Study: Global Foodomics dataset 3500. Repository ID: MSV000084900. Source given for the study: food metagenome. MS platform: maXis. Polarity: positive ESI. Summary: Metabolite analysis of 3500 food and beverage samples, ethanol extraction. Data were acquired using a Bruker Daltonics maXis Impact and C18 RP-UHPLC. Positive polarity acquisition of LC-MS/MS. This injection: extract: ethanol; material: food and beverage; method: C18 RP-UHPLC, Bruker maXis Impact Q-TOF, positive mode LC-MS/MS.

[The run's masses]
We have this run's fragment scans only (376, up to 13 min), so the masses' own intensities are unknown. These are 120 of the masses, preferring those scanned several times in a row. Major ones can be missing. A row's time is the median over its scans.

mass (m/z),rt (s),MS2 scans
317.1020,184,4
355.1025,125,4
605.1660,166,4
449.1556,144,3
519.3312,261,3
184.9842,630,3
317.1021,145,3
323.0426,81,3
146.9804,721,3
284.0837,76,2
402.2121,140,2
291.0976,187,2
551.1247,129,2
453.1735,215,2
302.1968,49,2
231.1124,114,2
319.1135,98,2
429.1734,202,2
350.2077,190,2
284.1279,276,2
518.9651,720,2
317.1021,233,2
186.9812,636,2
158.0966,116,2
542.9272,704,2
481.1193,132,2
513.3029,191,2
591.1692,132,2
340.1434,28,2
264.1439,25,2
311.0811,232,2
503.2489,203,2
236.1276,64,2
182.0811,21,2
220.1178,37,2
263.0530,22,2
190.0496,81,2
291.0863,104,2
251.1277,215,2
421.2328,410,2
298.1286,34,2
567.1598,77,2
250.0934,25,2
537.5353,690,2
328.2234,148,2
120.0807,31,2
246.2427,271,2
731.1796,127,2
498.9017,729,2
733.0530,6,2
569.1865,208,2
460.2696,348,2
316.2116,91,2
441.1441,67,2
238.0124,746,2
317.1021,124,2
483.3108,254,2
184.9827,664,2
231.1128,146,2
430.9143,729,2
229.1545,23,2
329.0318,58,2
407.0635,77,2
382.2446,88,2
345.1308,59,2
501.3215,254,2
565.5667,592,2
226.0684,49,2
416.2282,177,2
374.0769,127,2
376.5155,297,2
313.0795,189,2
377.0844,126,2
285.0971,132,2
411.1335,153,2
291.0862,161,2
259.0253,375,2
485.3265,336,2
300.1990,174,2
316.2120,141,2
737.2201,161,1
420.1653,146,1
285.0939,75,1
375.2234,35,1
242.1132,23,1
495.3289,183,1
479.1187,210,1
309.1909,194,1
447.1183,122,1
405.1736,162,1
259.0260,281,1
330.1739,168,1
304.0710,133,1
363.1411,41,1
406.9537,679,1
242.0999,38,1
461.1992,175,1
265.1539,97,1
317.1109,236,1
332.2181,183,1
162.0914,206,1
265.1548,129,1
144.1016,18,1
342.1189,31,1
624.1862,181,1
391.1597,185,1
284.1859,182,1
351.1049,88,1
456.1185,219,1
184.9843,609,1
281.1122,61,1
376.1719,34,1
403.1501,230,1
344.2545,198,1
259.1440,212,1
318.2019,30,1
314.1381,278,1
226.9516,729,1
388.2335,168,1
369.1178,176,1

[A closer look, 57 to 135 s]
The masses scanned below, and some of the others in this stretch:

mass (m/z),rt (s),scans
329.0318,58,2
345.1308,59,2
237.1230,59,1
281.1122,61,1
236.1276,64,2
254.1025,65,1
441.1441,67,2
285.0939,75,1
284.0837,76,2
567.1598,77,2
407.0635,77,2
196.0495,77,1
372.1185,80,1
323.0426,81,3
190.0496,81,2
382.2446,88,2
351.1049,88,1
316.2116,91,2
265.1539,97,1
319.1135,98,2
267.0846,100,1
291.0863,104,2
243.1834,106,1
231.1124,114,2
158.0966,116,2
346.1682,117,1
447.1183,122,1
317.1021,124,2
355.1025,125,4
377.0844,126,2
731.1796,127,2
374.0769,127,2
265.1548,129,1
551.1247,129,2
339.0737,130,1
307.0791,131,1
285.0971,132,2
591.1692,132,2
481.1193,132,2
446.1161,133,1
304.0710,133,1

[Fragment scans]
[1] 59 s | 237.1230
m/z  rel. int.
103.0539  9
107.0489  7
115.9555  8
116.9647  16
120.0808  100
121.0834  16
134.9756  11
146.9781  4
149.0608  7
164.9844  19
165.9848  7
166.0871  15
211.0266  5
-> Ion C12H17N2O3+, likely [M+H]+ of C12H16N2O3; structure open. Likely class: Carboxylic acids and derivatives. A better scan would help confirm this.
Peaks: 103.0539: C8H7+ | 107.0489: C7H7O+ | 120.0808: C8H10N+

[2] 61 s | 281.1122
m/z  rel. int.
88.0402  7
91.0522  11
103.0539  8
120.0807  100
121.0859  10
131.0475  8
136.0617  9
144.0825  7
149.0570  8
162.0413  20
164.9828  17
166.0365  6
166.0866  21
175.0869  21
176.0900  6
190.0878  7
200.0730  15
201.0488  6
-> Small ions: 166.0866 C9H12NO2+, 136.0617 C5H6N5+, 120.0807 C8H10N+, 103.0539 C8H7+. Commonly read as 120.0807 (phenylalanine immonium), though other structures fit. Formula candidates: C13H17N2O5+ 0.12. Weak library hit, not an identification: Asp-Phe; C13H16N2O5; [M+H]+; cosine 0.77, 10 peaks.

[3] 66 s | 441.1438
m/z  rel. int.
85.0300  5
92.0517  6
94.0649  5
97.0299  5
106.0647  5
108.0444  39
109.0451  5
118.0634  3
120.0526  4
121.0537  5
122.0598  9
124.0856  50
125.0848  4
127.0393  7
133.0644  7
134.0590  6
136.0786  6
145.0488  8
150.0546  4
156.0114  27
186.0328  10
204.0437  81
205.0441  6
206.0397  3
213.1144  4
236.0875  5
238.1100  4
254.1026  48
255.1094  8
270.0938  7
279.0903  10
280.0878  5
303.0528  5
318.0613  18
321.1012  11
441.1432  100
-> [M+H]+ of C18H24N4O7S, probably Cc1cc(C)nc(NS(=O)(=O)c2ccc(NC3OC(CO)C(O)C(O)C3O)cc2)n1.
Peaks: 94.0649: C6H8N+ | 106.0647: C7H8N+ | 108.0444: C6H6NO+ | 122.0598: C7H8NO+ | 127.0393: C6H7O3+ | 133.0644: C9H9O+ | 136.0786: C5H14NOS+ | 145.0488: C6H9O4+ | 150.0546: C8H8NO2+ | 156.0114: C6H6NO2S+ | 236.0875: C7H14N3O6+ | 238.1100: C9H20NO4S+ | 254.1026: C12H16NO5+ | 255.1094: C10H15N4O4+ | 270.0938: C16H16NOS+ | 279.0903: C12H15N4O2S+ | 303.0528: C12H15O7S+ | 318.0613: C15H12NO7+ | 441.1432: C18H25N4O7S+ precursor
Chance of each structure for C18H24N4O7S [M+H]+: Cc1cc(C)nc(NS(=O)(=O)c2ccc(NC3OC(CO)C(O)C(O)C3O)cc2)n1, p=76% | something else, p=24%

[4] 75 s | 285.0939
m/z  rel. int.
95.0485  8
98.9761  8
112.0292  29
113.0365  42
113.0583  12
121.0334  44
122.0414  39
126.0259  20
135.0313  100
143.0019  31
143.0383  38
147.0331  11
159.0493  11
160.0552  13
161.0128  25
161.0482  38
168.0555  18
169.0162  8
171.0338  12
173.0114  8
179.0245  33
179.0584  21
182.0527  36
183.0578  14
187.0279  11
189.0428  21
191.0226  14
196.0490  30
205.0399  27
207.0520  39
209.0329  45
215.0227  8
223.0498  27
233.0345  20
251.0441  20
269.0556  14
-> No formula scored well. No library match.

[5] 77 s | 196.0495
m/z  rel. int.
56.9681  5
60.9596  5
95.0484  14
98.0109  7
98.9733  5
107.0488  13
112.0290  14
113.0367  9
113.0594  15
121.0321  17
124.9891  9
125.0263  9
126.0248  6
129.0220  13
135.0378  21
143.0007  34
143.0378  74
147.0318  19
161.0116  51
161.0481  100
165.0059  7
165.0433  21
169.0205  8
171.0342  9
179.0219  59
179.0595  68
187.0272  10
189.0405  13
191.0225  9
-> Probably not a sample metabolite as such: calcium adduct ion, CaC5H13N2O2Na+.

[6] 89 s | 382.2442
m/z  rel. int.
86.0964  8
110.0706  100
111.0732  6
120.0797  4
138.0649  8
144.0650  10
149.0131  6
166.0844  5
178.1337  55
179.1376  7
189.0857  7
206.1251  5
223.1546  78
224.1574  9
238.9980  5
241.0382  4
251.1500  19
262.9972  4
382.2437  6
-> Ion C18H32N5O4+, likely [M+H]+ of C18H31N5O4; structure open.
Peaks: 86.0964: C5H12N+ | 110.0706: C5H8N3+ | 144.0650: C6H10NO3+ | 178.1337: C10H16N3+ | 206.1251: C6H16N5O3+ | 223.1546: C11H19N4O+ | 251.1500: C12H19N4O2+ | 382.2437: C18H32N5O4+ precursor
Chance of each structure for C18H31N5O4 [M+H]+: CC(C)CC(NC(=O)C(CC(C)C)NC(=O)C(N)Cc1cnc[nH]1)C(=O)O, p=16% | CCC(C)C(NC(=O)C(CC(C)C)NC(=O)C(N)Cc1cnc[nH]1)C(=O)O, p=8% | CCC(C)C(NC(=O)C(NC(=O)C(N)Cc1cnc[nH]1)C(C)CC)C(=O)O, p=8% | CCC(C)C(NC(=O)C(N)Cc1cnc[nH]1)C(=O)NC(CC(C)C)C(=O)O, p=6% | something else, p=62%

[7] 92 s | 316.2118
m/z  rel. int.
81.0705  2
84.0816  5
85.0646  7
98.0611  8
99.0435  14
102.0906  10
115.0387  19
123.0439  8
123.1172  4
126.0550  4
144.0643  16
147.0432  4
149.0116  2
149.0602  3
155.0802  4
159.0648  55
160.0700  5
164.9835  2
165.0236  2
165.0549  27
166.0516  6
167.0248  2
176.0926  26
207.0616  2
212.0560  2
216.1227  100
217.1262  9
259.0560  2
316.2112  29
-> Ion C16H30NO5+, likely [M+H]+ of C16H29NO5; structure open.
Peaks: 84.0816: C5H10N+ | 85.0646: C5H9O+ | 99.0435: C5H7O2+ | 102.0906: C5H12NO+ | 115.0387: C5H7O3+ | 123.0439: C7H7O2+ | 123.1172: C9H15+ | 147.0432: C9H7O2+ | 159.0648: C7H11O4+ | 165.0549: C9H9O3+ | 176.0926: C7H14NO4+ | 216.1227: C10H18NO4+ | 316.2112: C16H30NO5+ precursor
Chance of each structure for C16H29NO5 [M+H]+: COC(=O)CCC(=O)OCCN1C(C)(C)CC(O)CC1(C)C, p=44% | C=C(CC(=O)OC)OOCCN1C(C)(C)CC(O)CC1(C)C, p=19% | something else, p=37%

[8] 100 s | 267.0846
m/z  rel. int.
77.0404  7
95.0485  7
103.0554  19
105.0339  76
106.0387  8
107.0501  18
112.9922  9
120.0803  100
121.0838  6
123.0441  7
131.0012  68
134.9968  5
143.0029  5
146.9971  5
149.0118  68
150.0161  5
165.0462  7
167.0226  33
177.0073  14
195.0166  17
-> Small ions: 123.0441 C7H7O2+, 120.0803 C8H10N+. Commonly read as 120.0803 (phenylalanine immonium), though other structures fit. No formula scored well. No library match.

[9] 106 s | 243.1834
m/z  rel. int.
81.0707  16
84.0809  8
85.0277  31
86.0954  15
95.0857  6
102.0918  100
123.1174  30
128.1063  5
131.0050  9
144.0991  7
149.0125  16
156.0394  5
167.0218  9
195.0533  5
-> Small ions: 102.0918 C5H12NO+, 95.0857 C7H11+, 84.0809 C5H10N+. No formula scored well. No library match.

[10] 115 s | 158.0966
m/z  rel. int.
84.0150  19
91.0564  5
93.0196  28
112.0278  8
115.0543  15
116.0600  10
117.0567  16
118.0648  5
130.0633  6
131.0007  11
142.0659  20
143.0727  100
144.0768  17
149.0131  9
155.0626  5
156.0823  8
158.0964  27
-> Ion C11H12N+, likely [M+H]+ of C11H11N; structure open. A better scan would help confirm this.
Peaks: 115.0543: C9H7+ loss of C2H5N | 117.0567: C8H7N+• | 118.0648: C8H8N+ loss of C3H4 | 142.0659: C10H8N+ loss of CH4 | 143.0727: C10H9N+• | 158.0964: C11H12N+ precursor

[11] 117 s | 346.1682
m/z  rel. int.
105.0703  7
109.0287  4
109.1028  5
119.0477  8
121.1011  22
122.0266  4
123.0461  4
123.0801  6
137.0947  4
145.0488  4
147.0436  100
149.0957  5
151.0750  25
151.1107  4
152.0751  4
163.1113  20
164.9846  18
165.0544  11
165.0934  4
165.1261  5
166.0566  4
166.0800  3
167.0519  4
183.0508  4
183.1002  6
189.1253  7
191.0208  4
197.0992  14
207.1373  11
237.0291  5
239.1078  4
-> Small ions: 163.1113 C11H15O+, 123.0801 C8H11O+, 121.1011 C9H13+, 105.0703 C8H9+. Formula candidates: C16H28NO5S+ 0.42. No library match.

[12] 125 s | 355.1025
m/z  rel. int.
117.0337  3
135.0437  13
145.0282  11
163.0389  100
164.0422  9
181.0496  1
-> [M+H]+ of Chlorogenic Acid (C16H18O9); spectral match. O=C(C=Cc1ccc(O)c(O)c1)OC1CC(O)(C(=O)O)CC(O)C1O The isomer Cryptochlorogenic acid (O=C(C=Cc1ccc(O)c(O)c1)OC1C(O)CC(O)(C(=O)O)CC1O) fits about as well.
Peaks: 117.0337: C8H5O+ | 135.0437: C8H7O2+ | 145.0282: C9H5O2+ | 163.0389: C9H7O3+

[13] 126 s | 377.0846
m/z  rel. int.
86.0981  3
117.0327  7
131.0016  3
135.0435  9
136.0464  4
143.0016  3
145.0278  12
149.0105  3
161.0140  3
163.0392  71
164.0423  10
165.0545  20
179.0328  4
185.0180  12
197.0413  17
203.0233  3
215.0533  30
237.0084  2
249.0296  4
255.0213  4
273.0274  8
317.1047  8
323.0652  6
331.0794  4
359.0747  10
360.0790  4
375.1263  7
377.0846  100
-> Comes out with scan 12, and together they fit one molecule, C16H18O9, as [M+H]+ there and [M+Na]+ here. Tentatively Chlorogenic Acid, O=C(C=Cc1ccc(O)c(O)c1)OC1CC(O)(C(=O)O)CC(O)C1O (C16H18O9, [M+Na]+).
Peaks: 117.0327: C8H5O+ | 135.0435: C8H7O2+ | 145.0278: C9H5O2+ | 163.0392: C9H7O3+ | 165.0545: C9H9O3+ | 179.0328: C9H7O4+ | 197.0413: C7H10NaO5+ | 215.0533: C7H12NaO6+ | 331.0794: C15H16NaO7+ loss of CH2O2 | 359.0747: C16H16NaO8+ loss of H2O | 377.0846: C16H18NaO9+ precursor
Chance of each structure for C16H18O9 [M+Na]+: Chlorogenic Acid, O=C(C=Cc1ccc(O)c(O)c1)OC1CC(O)(C(=O)O)CC(O)C1O, p=69% | Cryptochlorogenic acid, O=C(C=Cc1ccc(O)c(O)c1)OC1C(O)CC(O)(C(=O)O)CC1O, p=5% | 1-Caffeoylquinic acid, O=C(C=Cc1ccc(O)c(O)c1)OC1(C(=O)O)CC(O)C(O)C(O)C1, p=3% | something else, p=23%

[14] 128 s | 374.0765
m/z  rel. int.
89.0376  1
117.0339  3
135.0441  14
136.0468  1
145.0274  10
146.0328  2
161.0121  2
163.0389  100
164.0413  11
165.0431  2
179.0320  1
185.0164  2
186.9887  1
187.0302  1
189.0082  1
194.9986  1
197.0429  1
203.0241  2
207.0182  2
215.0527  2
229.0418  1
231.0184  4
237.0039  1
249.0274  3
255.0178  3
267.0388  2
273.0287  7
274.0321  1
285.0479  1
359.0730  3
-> No formula scored well. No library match.

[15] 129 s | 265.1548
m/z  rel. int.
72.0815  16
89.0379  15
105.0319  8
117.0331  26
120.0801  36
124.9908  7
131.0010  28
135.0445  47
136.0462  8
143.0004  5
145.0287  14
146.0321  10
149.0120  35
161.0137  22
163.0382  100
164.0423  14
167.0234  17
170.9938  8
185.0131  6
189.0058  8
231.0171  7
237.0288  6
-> [M+H]+ of C14H20N2O3; a weak lead is Valylphenylalanine, CC(C)C(N)C(=O)NC(Cc1ccccc1)C(=O)O or something close to it.
Peaks: 72.0815: C4H10N+ | 89.0379: C7H5+ | 117.0331: C8H5O+ | 120.0801: C8H10N+ | 135.0445: C8H7O2+ | 145.0287: C9H5O2+ | 163.0382: C9H7O3+

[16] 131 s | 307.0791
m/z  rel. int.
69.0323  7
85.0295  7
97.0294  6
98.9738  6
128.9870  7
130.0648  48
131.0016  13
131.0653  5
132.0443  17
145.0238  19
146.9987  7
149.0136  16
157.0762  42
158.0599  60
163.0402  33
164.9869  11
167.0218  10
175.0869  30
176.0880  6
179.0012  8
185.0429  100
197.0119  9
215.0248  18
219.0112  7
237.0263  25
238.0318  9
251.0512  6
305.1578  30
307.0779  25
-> Composition C13H16NaO7+; not identified further. Another ion of the same compound would help confirm this. Some main peaks are unassigned, so the spectrum may be mixed.

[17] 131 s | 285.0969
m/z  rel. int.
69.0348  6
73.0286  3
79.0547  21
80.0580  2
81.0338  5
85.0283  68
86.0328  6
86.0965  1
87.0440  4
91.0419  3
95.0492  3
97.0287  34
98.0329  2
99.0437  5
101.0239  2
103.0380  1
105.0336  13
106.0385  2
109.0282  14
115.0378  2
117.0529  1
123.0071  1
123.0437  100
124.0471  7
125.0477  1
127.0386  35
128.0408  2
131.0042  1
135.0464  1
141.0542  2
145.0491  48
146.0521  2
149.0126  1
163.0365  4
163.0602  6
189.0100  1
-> [M+H]+ of C13H16O7; probably Benzoyl-beta-D-glucoside, O=C(OC1OC(CO)C(O)C(O)C1O)c1ccccc1 or a near isomer.
Peaks: 79.0547: C6H7+ | 81.0338: C5H5O+ | 85.0283: C4H5O2+ | 97.0287: C5H5O2+ | 99.0437: C5H7O2+ | 105.0336: C7H5O+ | 109.0282: C6H5O2+ | 123.0437: C7H7O2+ | 127.0386: C6H7O3+ | 145.0491: C6H9O4+ | 163.0602: C6H11O5+

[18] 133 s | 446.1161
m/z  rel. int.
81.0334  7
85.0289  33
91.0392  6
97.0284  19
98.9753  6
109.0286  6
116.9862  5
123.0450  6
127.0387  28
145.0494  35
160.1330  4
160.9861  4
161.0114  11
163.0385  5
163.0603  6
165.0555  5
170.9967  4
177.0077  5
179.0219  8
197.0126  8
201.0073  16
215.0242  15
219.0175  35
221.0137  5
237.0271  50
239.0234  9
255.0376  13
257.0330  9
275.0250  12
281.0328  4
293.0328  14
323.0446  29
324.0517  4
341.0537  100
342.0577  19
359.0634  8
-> Small ions: 163.0603 C6H11O5+, 145.0494 C6H9O4+, 127.0387 C6H7O3+, 109.0286 C6H5O2+, 97.0284 C5H5O2+, 91.0392 C3H7O3+, 85.0289 C4H5O2+, 81.0334 C5H5O+. No formula scored well. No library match.

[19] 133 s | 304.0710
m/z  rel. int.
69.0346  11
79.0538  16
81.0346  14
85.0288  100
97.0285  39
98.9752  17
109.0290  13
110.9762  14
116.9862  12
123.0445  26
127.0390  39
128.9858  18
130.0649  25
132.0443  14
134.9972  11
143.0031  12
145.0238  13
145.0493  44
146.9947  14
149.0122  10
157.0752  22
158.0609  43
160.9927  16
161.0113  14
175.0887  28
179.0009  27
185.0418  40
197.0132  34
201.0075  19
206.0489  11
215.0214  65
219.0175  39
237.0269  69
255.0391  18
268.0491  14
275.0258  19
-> Reads as metal adduct ion.

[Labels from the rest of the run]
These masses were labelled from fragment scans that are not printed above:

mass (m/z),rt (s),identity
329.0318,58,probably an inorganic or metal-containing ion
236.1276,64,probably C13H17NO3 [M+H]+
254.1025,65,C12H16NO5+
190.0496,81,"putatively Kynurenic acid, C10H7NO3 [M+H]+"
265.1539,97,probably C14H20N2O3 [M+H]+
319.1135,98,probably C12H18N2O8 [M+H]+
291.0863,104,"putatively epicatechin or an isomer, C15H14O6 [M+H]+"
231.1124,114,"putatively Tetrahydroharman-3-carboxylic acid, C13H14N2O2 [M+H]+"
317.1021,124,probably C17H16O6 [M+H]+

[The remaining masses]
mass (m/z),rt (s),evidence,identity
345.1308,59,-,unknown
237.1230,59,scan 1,probably C12H16N2O3 [M+H]+
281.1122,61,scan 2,unknown
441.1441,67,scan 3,"likely Cc1cc(C)nc(NS(=O)(=O)c2ccc(NC3OC(CO)C(O)C(O)C3O)cc2)n1, C18H24N4O7S [M+H]+"
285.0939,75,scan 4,unknown
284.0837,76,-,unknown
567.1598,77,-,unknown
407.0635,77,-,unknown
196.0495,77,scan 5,probably a calcium adduct ion
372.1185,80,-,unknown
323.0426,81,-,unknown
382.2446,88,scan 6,probably C18H31N5O4 [M+H]+
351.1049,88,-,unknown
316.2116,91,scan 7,probably C16H29NO5 [M+H]+
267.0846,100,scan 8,unknown
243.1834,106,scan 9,unknown
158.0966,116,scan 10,probably C11H11N [M+H]+
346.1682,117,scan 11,unknown
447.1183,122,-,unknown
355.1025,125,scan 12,"putatively Chlorogenic Acid or an isomer, C16H18O9 [M+H]+"
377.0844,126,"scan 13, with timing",probably [M+Na]+ of the molecule that gives 355.1025 (putatively Chlorogenic Acid or an isomer)
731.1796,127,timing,probably [2M+Na]+ of the molecule that gives 355.1025 (putatively Chlorogenic Acid or an isomer)
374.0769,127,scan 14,unknown
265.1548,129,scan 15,"tentatively Valylphenylalanine or an isomer, C14H20N2O3 [M+H]+"
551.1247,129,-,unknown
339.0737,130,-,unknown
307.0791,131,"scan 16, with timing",probably [M+Na]+ of the molecule that gives 285.0971 (likely Benzoyl-beta-D-glucoside or an isomer)
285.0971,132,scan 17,"likely Benzoyl-beta-D-glucoside or an isomer, C13H16O7 [M+H]+"
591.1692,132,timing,probably [2M+Na]+ of the molecule that gives 285.0971 (likely Benzoyl-beta-D-glucoside or an isomer)
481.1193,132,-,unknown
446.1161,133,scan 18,unknown
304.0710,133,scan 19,probably a metal adduct ion

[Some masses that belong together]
- At 125 s, 3 masses probably come from one molecule, putatively Chlorogenic Acid or an isomer (C16H18O9): 355.1025 [M+H]+, 377.0844 [M+Na]+ and 731.1796 [2M+Na]+.
- At 132 s, 3 masses probably come from one molecule, likely Benzoyl-beta-D-glucoside or an isomer (C13H16O7): 285.0971 [M+H]+, 307.0791 [M+Na]+ and 591.1692 [2M+Na]+.